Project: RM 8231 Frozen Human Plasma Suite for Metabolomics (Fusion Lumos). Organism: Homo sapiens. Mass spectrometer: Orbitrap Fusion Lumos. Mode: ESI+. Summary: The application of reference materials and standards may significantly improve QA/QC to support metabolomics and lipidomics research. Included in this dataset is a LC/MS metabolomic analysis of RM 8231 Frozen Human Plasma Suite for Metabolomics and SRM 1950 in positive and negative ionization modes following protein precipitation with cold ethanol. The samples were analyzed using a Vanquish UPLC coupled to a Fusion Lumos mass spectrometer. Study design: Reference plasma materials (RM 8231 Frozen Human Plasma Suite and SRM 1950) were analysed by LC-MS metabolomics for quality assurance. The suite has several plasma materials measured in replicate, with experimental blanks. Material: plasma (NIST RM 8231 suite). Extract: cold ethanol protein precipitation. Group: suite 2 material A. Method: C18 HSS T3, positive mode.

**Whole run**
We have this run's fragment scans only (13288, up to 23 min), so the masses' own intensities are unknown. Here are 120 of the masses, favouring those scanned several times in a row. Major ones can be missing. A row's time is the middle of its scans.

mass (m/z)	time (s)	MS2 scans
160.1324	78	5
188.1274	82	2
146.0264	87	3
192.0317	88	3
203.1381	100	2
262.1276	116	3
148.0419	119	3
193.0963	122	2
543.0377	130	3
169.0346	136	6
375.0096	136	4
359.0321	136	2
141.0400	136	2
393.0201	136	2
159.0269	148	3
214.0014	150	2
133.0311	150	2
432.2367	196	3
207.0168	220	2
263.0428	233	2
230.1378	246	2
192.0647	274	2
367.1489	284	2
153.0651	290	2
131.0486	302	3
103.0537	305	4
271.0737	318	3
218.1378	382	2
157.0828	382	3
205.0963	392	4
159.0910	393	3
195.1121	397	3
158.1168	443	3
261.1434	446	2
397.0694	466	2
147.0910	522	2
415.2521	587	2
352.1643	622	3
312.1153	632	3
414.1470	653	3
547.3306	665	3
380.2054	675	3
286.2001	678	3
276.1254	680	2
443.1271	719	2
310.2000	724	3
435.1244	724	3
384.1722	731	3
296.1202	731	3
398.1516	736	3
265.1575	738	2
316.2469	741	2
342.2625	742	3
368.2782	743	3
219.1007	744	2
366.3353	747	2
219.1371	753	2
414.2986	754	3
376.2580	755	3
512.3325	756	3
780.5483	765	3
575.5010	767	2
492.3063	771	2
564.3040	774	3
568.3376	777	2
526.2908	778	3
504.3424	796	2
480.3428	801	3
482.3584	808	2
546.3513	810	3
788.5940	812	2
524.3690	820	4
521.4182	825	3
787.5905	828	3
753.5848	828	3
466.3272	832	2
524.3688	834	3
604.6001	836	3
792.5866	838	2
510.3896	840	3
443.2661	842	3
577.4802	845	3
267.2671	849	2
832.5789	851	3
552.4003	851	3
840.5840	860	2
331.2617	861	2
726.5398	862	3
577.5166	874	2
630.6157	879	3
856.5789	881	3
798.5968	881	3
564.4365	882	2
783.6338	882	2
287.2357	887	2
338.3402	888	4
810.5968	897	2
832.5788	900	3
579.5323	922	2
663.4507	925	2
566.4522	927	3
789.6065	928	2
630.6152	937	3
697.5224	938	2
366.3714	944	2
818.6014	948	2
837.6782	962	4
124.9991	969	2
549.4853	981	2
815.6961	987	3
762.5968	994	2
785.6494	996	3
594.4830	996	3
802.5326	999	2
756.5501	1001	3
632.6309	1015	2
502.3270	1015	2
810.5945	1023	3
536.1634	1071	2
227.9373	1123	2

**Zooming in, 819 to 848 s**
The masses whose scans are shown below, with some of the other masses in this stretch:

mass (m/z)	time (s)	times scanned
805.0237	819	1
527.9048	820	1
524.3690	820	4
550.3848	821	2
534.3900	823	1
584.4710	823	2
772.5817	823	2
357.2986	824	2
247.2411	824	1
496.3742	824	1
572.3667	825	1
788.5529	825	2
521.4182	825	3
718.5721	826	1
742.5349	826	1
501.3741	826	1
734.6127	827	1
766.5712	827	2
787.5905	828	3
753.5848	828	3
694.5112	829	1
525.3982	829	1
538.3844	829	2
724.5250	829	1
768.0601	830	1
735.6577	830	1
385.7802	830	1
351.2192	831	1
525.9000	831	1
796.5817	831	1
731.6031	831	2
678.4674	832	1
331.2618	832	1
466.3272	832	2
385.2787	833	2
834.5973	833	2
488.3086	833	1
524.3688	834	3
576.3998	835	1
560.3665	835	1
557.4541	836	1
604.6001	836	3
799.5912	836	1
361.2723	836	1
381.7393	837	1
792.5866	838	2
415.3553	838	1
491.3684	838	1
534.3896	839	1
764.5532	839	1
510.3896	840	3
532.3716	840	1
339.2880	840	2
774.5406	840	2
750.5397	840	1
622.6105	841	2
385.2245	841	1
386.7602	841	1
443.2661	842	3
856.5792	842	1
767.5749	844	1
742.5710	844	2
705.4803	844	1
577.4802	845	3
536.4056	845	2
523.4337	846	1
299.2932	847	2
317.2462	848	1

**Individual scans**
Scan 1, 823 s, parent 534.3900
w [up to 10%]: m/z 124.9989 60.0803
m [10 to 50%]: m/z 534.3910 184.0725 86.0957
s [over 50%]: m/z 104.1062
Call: Likely the lipid LPC O-20:2 (C28H56NO6P, [M+H]+).
Annotated peaks: 60.0803: C3H10N+ | 86.0957: C5H12N+ | 104.1062: C5H14NO+ | 124.9989: C2H6O4P+ | 184.0725: C5H15NO4P+ | 534.3910: C28H57NO6P+ precursor

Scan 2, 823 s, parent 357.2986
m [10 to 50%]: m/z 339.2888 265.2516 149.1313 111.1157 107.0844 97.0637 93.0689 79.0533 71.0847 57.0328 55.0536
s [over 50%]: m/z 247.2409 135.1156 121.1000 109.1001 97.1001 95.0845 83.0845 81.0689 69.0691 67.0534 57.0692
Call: [M+H]+ of MG 18:1, C21H40O4.
Annotated peaks: 55.0536: C4H7+ | 57.0328: C3H5O+ | 57.0692: C4H9+ | 67.0534: C5H7+ | 69.0691: C5H9+ | 71.0847: C5H11+ | 79.0533: C6H7+ | 81.0689: C6H9+ | 83.0845: C6H11+ | 93.0689: C7H9+ | 95.0845: C7H11+ | 97.0637: C6H9O+ | 97.1001: C7H13+ | 107.0844: C8H11+ | 109.1001: C8H13+ | 111.1157: C8H15+ | 121.1000: C9H13+ | 135.1156: C10H15+ | 149.1313: C11H17+ | 247.2409: C18H31+ | 265.2516: C18H33O+ (loss of C3H8O3)

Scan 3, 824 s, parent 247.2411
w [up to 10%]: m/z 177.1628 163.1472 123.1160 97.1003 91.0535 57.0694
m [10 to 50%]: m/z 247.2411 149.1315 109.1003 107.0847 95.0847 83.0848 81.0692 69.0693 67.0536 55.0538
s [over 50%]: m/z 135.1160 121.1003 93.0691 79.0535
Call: The ion is C18H31+.
Annotated peaks: 55.0538: C4H7+ | 57.0694: C4H9+ | 67.0536: C5H7+ | 69.0693: C5H9+ | 79.0535: C6H7+ | 81.0692: C6H9+ | 83.0848: C6H11+ | 91.0535: C7H7+ | 93.0691: C7H9+ | 95.0847: C7H11+ | 97.1003: C7H13+ | 107.0847: C8H11+ | 109.1003: C8H13+ | 121.1003: C9H13+ | 123.1160: C9H15+ | 135.1160: C10H15+ | 149.1315: C11H17+ (loss of C7H14) | 163.1472: C12H19+ (loss of C6H12) | 177.1628: C13H21+ (loss of C5H10) | 247.2411: C18H31+ precursor

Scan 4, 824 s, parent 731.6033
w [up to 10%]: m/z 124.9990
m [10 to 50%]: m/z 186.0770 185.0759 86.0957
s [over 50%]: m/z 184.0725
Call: sphingomyelin; SM 36:1;O2; C41H83N2O6P; [M+H]+.
Annotated peaks: 86.0957: C5H12N+ | 124.9990: C2H6O4P+ | 184.0725: C5H15NO4P+

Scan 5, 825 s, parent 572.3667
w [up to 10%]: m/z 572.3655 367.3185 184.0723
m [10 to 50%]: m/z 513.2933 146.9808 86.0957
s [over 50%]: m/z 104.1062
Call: C28H56NNaO7P+; most likely C28H56NO7P as [M+Na]+. No structure assigned. Class: Glycerophospholipids.
Annotated peaks: 86.0957: C5H12N+ | 104.1062: C5H14NO+ | 146.9808: C2H5NaO4P+ | 367.3185: C23H43O3+ | 572.3655: C28H56NNaO7P+ precursor

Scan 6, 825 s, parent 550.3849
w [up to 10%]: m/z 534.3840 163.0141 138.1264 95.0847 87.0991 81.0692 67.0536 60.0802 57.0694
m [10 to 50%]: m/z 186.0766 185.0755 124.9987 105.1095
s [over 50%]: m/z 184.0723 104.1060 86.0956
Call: Comes out with scan 5, and together they fit one molecule, C28H56NO7P, as [M+Na]+ there and [M+H]+ here. Lipid: LPC 20:1 (C28H56NO7P, [M+H]+).
Annotated peaks: 57.0694: C4H9+ | 60.0802: C3H10N+ | 67.0536: C5H7+ | 81.0692: C6H9+ | 86.0956: C5H12N+ | 95.0847: C7H11+ | 104.1060: C5H14NO+ | 124.9987: C2H6O4P+ | 138.1264: C9H16N+ | 163.0141: C5H8O4P+ | 184.0723: C5H15NO4P+

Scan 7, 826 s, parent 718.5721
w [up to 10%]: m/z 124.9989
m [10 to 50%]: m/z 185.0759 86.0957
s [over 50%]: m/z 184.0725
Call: ether phosphatidylcholine; PC O-32:1; C40H80NO7P; [M+H]+.
Annotated peaks: 86.0957: C5H12N+ | 124.9989: C2H6O4P+ | 184.0725: C5H15NO4P+

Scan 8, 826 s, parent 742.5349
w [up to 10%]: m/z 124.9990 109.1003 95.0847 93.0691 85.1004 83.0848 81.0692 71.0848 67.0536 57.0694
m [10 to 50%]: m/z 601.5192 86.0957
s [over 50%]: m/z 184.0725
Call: The ion is C41H77NO8P+. Class: Glycerophospholipids.
Annotated peaks: 57.0694: C4H9+ | 67.0536: C5H7+ | 71.0848: C5H11+ | 81.0692: C6H9+ | 83.0848: C6H11+ | 85.1004: C6H13+ | 86.0957: C5H12N+ | 93.0691: C7H9+ | 95.0847: C7H11+ | 109.1003: C8H13+ | 124.9990: C2H6O4P+ | 184.0725: C5H15NO4P+

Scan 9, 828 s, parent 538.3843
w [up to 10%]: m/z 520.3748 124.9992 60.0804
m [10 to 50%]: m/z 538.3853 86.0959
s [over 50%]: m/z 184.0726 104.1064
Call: Level 3: LPC 19:0 | C27H56NO7P | [M+H]+.
Annotated peaks: 60.0804: C3H10N+ | 86.0959: C5H12N+ | 104.1064: C5H14NO+ | 124.9992: C2H6O4P+ | 184.0726: C5H15NO4P+ | 538.3853: C27H57NO7P+ precursor

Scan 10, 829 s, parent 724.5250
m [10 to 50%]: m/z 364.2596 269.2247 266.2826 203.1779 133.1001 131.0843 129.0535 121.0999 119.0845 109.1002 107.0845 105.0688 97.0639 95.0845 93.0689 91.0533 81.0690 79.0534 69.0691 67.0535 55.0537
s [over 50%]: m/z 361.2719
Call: The ion is C41H75NO7P+. Class: Glycerophospholipids.
Annotated peaks: 55.0537: C4H7+ | 67.0535: C5H7+ | 69.0691: C5H9+ | 79.0534: C6H7+ | 81.0690: C6H9+ | 91.0533: C7H7+ | 93.0689: C7H9+ | 95.0845: C7H11+ | 97.0639: C6H9O+ | 105.0688: C8H9+ | 107.0845: C8H11+ | 109.1002: C8H13+ | 119.0845: C9H11+ | 121.0999: C9H13+ | 129.0535: C6H9O3+ | 131.0843: C10H11+ | 133.1001: C10H13+ | 203.1779: C15H23+ | 266.2826: C18H36N+ | 269.2247: C20H29+ | 361.2719: C23H37O3+

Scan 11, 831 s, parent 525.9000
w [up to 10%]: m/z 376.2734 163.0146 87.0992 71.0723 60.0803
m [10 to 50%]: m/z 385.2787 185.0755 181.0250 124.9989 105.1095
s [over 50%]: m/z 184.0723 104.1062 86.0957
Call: By mass alone: 104.1062 C5H14NO+, 86.0957 C5H12N+, 60.0803 C3H10N+. Commonly read as 104.1062 (choline), though other structures fit. No formula scored well. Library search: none.

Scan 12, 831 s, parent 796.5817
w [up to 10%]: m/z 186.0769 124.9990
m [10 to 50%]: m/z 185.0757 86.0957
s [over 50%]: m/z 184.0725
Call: The ion is C45H83NO8P+. Class: Glycerophospholipids.
Annotated peaks: 86.0957: C5H12N+ | 124.9990: C2H6O4P+ | 184.0725: C5H15NO4P+

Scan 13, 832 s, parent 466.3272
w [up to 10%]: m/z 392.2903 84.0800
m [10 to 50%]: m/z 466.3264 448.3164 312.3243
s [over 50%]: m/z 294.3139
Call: C23H49NO6P+; most likely C23H48NO6P as [M+H]+. No structure assigned. Class: Glycerophospholipids.
Annotated peaks: 84.0800: C5H10N+ | 294.3139: C20H40N+ | 312.3243: C20H42NO+ | 392.2903: C20H43NO4P+ (loss of C3H6O2) | 448.3164: C23H47NO5P+ (loss of H2O) | 466.3264: C23H49NO6P+ precursor

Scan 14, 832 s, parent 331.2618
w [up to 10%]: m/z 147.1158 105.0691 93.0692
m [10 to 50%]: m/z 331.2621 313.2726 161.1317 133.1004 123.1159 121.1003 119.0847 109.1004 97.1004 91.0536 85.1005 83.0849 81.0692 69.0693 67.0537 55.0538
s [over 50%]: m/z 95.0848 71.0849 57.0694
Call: The ion is C22H35O2+.
Annotated peaks: 55.0538: C4H7+ | 57.0694: C4H9+ | 67.0537: C5H7+ | 69.0693: C5H9+ | 71.0849: C5H11+ | 81.0692: C6H9+ | 83.0849: C6H11+ | 85.1005: C6H13+ | 91.0536: C7H7+ | 93.0692: C7H9+ | 95.0848: C7H11+ | 97.1004: C7H13+ | 105.0691: C8H9+ | 109.1004: C8H13+ | 119.0847: C9H11+ | 121.1003: C9H13+ | 123.1159: C9H15+ | 133.1004: C10H13+ | 147.1158: C11H15+ | 161.1317: C12H17+ | 331.2621: C22H35O2+ precursor

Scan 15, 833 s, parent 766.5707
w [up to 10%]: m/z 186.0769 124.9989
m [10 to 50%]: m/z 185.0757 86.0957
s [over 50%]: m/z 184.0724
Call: ether phosphatidylcholine; PC O-36:5; C44H80NO7P; [M+H]+.
Annotated peaks: 86.0957: C5H12N+ | 124.9989: C2H6O4P+ | 184.0724: C5H15NO4P+

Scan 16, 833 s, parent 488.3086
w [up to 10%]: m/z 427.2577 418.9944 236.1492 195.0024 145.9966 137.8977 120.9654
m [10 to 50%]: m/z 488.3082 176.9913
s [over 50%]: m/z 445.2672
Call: Elutes with scan 13, and together they fit one molecule, C23H48NO6P, as [M+H]+ there and [M+Na]+ here. Likely the lipid LPE O-18:1 (C23H48NO6P, [M+Na]+).
Annotated peaks: 145.9966: C2H6NNaO3P+ | 176.9913: C3H7NaO5P+ | 195.0024: C3H9NaO6P+ | 445.2672: C21H43NaO6P+ (loss of C2H5N) | 488.3082: C23H48NNaO6P+ precursor

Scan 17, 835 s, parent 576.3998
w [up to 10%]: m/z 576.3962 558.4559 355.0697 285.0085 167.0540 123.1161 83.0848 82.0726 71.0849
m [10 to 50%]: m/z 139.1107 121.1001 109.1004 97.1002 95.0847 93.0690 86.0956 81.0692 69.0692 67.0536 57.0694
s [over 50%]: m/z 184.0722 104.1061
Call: Lipid: LPC 22:2 (C30H58NO7P, [M+H]+).
Annotated peaks: 57.0694: C4H9+ | 67.0536: C5H7+ | 69.0692: C5H9+ | 71.0849: C5H11+ | 81.0692: C6H9+ | 83.0848: C6H11+ | 86.0956: C5H12N+ | 93.0690: C7H9+ | 95.0847: C7H11+ | 97.1002: C7H13+ | 104.1061: C5H14NO+ | 109.1004: C8H13+ | 121.1001: C9H13+ | 123.1161: C9H15+ | 139.1107: C9H15O+ | 184.0722: C5H15NO4P+ | 576.3962: C30H59NO7P+ precursor

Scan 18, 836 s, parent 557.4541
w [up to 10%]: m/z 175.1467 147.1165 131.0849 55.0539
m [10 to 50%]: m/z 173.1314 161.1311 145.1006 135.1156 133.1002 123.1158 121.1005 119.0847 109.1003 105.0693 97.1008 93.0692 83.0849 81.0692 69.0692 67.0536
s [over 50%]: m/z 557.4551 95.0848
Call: The ion is C36H61O4+. Class: Fatty Acyls.
Annotated peaks: 55.0539: C4H7+ | 67.0536: C5H7+ | 69.0692: C5H9+ | 81.0692: C6H9+ | 83.0849: C6H11+ | 93.0692: C7H9+ | 95.0848: C7H11+ | 97.1008: C7H13+ | 105.0693: C8H9+ | 109.1003: C8H13+ | 119.0847: C9H11+ | 121.1005: C9H13+ | 123.1158: C9H15+ | 131.0849: C10H11+ | 133.1002: C10H13+ | 135.1156: C10H15+ | 145.1006: C11H13+ | 147.1165: C11H15+ | 161.1311: C12H17+ | 173.1314: C13H17+ | 175.1467: C13H19+ | 557.4551: C36H61O4+ precursor

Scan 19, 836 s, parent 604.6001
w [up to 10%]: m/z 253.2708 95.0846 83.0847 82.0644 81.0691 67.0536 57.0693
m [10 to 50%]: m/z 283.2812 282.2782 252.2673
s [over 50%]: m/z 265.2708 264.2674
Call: The fragments point to ceramide: Cer 18:1;O2/22:0, C40H79NO3, [M+H-H2O]+. Double-bond positions are not determined.
Annotated peaks: 57.0693: C4H9+ | 67.0536: C5H7+ | 81.0691: C6H9+ | 82.0644: C5H8N+ | 83.0847: C6H11+ | 95.0846: C7H11+ | 252.2673: C17H34N+ | 264.2674: C18H34N+

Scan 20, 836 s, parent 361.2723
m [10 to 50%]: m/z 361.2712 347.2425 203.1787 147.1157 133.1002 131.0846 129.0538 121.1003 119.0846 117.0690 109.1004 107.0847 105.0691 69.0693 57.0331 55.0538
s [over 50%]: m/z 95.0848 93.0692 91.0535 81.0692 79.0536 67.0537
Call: The ion is C23H37O3+.
Annotated peaks: 55.0538: C4H7+ | 57.0331: C3H5O+ | 67.0537: C5H7+ | 69.0693: C5H9+ | 79.0536: C6H7+ | 81.0692: C6H9+ | 91.0535: C7H7+ | 93.0692: C7H9+ | 95.0848: C7H11+ | 105.0691: C8H9+ | 107.0847: C8H11+ | 109.1004: C8H13+ | 117.0690: C9H9+ | 119.0846: C9H11+ | 121.1003: C9H13+ | 129.0538: C6H9O3+ | 131.0846: C10H11+ | 133.1002: C10H13+ | 147.1157: C11H15+ | 203.1787: C15H23+ | 361.2712: C23H37O3+ precursor

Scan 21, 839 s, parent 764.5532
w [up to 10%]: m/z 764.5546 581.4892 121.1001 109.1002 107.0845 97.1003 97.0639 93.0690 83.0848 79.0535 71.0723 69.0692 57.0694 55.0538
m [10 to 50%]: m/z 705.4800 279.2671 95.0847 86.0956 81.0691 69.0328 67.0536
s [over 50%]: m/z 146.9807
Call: C42H80NNaO7P+; most likely C42H80NO7P as [M+Na]+. No structure assigned. Class: Glycerophospholipids.
Annotated peaks: 55.0538: C4H7+ | 57.0694: C4H9+ | 67.0536: C5H7+ | 69.0328: C4H5O+ | 69.0692: C5H9+ | 79.0535: C6H7+ | 81.0691: C6H9+ | 83.0848: C6H11+ | 86.0956: C5H12N+ | 93.0690: C7H9+ | 95.0847: C7H11+ | 97.0639: C6H9O+ | 97.1003: C7H13+ | 107.0845: C8H11+ | 109.1002: C8H13+ | 121.1001: C9H13+ | 146.9807: C2H5NaO4P+ | 279.2671: C19H35O+ | 581.4892: C39H65O3+ | 705.4800: C39H71NaO7P+ (loss of C3H9N) | 764.5546: C42H80NNaO7P+ precursor

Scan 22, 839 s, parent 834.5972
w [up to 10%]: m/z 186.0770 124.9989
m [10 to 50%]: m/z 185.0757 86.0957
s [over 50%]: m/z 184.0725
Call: PC 40:6, C48H84NO8P, [M+H]+; phosphatidylcholine by its class-specific fragments. Sum composition; the individual chains are not resolved.
Annotated peaks: 86.0957: C5H12N+ | 124.9989: C2H6O4P+ | 184.0725: C5H15NO4P+

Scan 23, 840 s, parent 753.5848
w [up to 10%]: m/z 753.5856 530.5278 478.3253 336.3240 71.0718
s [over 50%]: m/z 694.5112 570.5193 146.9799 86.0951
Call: This mass peaks at the same time as that of scan 4, and together they fit one molecule, C41H83N2O6P, as [M+H]+ there and [M+Na]+ here. [M+Na]+ of SM 36:1;O2, C41H83N2O6P.
Annotated peaks: 86.0951: C5H12N+ | 336.3240: C22H42NO+ | 478.3253: C24H49NO6P+ | 694.5112: C38H74NNaO6P+ (loss of C3H9N) | 753.5856: C41H83N2NaO6P+ precursor

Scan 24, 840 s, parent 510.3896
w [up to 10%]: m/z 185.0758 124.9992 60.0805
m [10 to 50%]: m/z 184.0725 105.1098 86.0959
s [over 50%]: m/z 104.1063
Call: Lipid LPC O-18:0 (C26H56NO6P, [M+H]+), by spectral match. Compound class: ether lysophosphatidylcholine.
Annotated peaks: 60.0805: C3H10N+ | 86.0959: C5H12N+ | 104.1063: C5H14NO+ | 124.9992: C2H6O4P+ | 184.0725: C5H15NO4P+

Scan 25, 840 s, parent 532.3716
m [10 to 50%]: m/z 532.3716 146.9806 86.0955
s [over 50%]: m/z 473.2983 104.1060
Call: Comes out with scan 24, and together they fit one molecule, C26H56NO6P, as [M+H]+ there and [M+Na]+ here. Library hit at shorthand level: LPC O-18:0 | C26H56NO6P | [M+Na]+. Belongs to ether lysophosphatidylcholine.
Annotated peaks: 86.0955: C5H12N+ | 104.1060: C5H14NO+ | 146.9806: C2H5NaO4P+ | 473.2983: C23H47NaO6P+ (loss of C3H9N) | 532.3716: C26H56NNaO6P+ precursor

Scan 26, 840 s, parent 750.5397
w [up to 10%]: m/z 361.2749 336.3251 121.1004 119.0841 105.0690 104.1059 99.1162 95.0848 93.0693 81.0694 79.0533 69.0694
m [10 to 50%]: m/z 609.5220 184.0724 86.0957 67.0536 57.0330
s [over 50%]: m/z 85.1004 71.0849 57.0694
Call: The ion is C43H77NO7P+. Class: Glycerophospholipids.
Annotated peaks: 57.0330: C3H5O+ | 57.0694: C4H9+ | 67.0536: C5H7+ | 69.0694: C5H9+ | 71.0849: C5H11+ | 79.0533: C6H7+ | 81.0694: C6H9+ | 85.1004: C6H13+ | 86.0957: C5H12N+ | 93.0693: C7H9+ | 95.0848: C7H11+ | 99.1162: C7H15+ | 104.1059: C5H14NO+ | 105.0690: C8H9+ | 119.0841: C9H11+ | 121.1004: C9H13+ | 184.0724: C5H15NO4P+

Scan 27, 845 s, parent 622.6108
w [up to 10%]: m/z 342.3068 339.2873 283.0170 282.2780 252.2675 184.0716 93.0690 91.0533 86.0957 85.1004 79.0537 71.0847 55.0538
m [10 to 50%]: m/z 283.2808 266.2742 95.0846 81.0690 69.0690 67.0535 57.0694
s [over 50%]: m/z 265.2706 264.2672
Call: ceramide; Cer 18:1;O2/22:0; C40H79NO3; [M+H]+.
Annotated peaks: 55.0538: C4H7+ | 57.0694: C4H9+ | 67.0535: C5H7+ | 69.0690: C5H9+ | 71.0847: C5H11+ | 79.0537: C6H7+ | 81.0690: C6H9+ | 85.1004: C6H13+ | 91.0533: C7H7+ | 93.0690: C7H9+ | 95.0846: C7H11+ | 252.2675: C17H34N+ | 264.2672: C18H34N+ | 282.2780: C18H36NO+ | 339.2873: C21H39O3+

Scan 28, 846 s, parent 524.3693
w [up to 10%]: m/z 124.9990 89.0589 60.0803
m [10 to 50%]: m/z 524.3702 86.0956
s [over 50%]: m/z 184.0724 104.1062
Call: Level 3: LPC 18:0 | C26H54NO7P | [M+H]+.
Annotated peaks: 60.0803: C3H10N+ | 86.0956: C5H12N+ | 104.1062: C5H14NO+ | 124.9990: C2H6O4P+ | 184.0724: C5H15NO4P+ | 524.3702: C26H55NO7P+ precursor

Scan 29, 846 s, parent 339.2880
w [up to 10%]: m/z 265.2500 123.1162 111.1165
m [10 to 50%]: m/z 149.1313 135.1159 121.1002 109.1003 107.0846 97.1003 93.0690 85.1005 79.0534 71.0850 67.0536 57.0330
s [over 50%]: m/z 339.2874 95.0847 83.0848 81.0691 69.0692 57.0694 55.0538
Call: C21H39O3+; most likely C21H40O4 as [M+H-H2O]+. No structure assigned. Class: Glycerolipids.
Annotated peaks: 55.0538: C4H7+ | 57.0330: C3H5O+ | 57.0694: C4H9+ | 67.0536: C5H7+ | 69.0692: C5H9+ | 71.0850: C5H11+ | 79.0534: C6H7+ | 81.0691: C6H9+ | 83.0848: C6H11+ | 85.1005: C6H13+ | 93.0690: C7H9+ | 95.0847: C7H11+ | 97.1003: C7H13+ | 107.0846: C8H11+ | 109.1003: C8H13+ | 111.1165: C8H15+ | 121.1002: C9H13+ | 123.1162: C9H15+ | 135.1159: C10H15+ | 149.1313: C11H17+ | 265.2500: C18H33O+ (loss of C3H6O2) | 339.2874: C21H39O3+ precursor

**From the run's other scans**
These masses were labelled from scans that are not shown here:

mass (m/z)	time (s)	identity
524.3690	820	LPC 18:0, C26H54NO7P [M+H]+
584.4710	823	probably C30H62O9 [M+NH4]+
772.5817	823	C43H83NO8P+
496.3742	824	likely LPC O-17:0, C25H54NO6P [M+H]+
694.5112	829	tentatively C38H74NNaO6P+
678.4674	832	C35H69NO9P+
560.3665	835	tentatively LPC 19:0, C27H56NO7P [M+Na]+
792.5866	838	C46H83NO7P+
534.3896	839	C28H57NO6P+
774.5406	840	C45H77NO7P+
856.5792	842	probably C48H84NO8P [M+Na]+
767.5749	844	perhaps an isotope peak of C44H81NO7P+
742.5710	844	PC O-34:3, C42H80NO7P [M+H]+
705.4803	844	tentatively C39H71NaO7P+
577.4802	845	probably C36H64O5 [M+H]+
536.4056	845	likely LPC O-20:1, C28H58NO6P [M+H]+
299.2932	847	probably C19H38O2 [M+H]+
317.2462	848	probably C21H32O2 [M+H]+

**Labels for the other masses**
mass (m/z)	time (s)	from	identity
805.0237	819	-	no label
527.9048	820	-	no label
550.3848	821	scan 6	LPC 20:1, C28H56NO7P [M+H]+
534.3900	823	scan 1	likely LPC O-20:2, C28H56NO6P [M+H]+
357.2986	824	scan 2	MG 18:1, C21H40O4 [M+H]+
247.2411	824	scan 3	C18H31+
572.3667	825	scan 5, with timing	probably [M+Na]+ of the molecule that gives 550.3848 (LPC 20:1)
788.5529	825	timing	probably [M+Na]+ of the molecule that gives 766.5712 (PC O-36:5)
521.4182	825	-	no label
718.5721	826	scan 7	PC O-32:1, C40H80NO7P [M+H]+
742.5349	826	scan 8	C41H77NO8P+
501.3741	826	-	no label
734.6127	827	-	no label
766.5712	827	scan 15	PC O-36:5, C44H80NO7P [M+H]+
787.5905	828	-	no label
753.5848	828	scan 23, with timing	probably [M+Na]+ of the molecule that gives 731.6031 (SM 36:1;O2)
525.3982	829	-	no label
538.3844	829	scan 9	LPC 19:0, C27H56NO7P [M+H]+
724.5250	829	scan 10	C41H75NO7P+
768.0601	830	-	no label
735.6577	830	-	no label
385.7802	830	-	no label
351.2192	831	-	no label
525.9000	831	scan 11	no label
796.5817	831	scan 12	C45H83NO8P+
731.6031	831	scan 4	SM 36:1;O2, C41H83N2O6P [M+H]+
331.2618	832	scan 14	C22H35O2+
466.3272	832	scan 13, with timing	probably [M+H]+ of the molecule that gives 488.3086 (likely LPE O-18:1)
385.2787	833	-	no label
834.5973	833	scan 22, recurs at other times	PC 40:6, C48H84NO8P [M+H]+ (perhaps background, or a peak's tail)
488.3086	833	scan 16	likely LPE O-18:1, C23H48NO6P [M+Na]+
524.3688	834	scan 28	LPC 18:0, C26H54NO7P [M+H]+
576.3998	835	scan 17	LPC 22:2, C30H58NO7P [M+H]+
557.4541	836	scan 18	C36H61O4+
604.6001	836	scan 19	Cer 18:1;O2/22:0, C40H79NO3 [M+H-H2O]+
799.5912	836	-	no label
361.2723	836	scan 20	C23H37O3+
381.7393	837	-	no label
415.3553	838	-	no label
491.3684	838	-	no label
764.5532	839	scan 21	probably C42H80NO7P [M+Na]+
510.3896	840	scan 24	putatively LPC O-18:0, C26H56NO6P [M+H]+
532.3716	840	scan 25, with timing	probably [M+Na]+ of the molecule that gives 510.3896 (putatively LPC O-18:0)
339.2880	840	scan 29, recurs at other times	probably C21H40O4 [M+H-H2O]+ (perhaps background, or a peak's tail)
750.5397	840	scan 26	C43H77NO7P+
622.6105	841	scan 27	Cer 18:1;O2/22:0, C40H79NO3 [M+H]+
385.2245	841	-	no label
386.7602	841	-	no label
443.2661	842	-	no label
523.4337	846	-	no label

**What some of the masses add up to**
- At 821 s, 2 masses probably come from one molecule, LPC 20:1 (C28H56NO7P): 550.3848 [M+H]+ and 572.3667 [M+Na]+.
- At 827 s, 2 masses probably come from one molecule, PC O-36:5 (C44H80NO7P): 766.5712 [M+H]+ and 788.5529 [M+Na]+.
- At 831 s, 2 masses probably come from one molecule, SM 36:1;O2 (C41H83N2O6P): 731.6031 [M+H]+ and 753.5848 [M+Na]+.
- At 833 s, 2 masses probably come from one molecule, likely LPE O-18:1 (C23H48NO6P): 488.3086 [M+Na]+ and 466.3272 [M+H]+.
- At 840 s, 2 masses probably come from one molecule, putatively LPC O-18:0 (C26H56NO6P): 510.3896 [M+H]+ and 532.3716 [M+Na]+.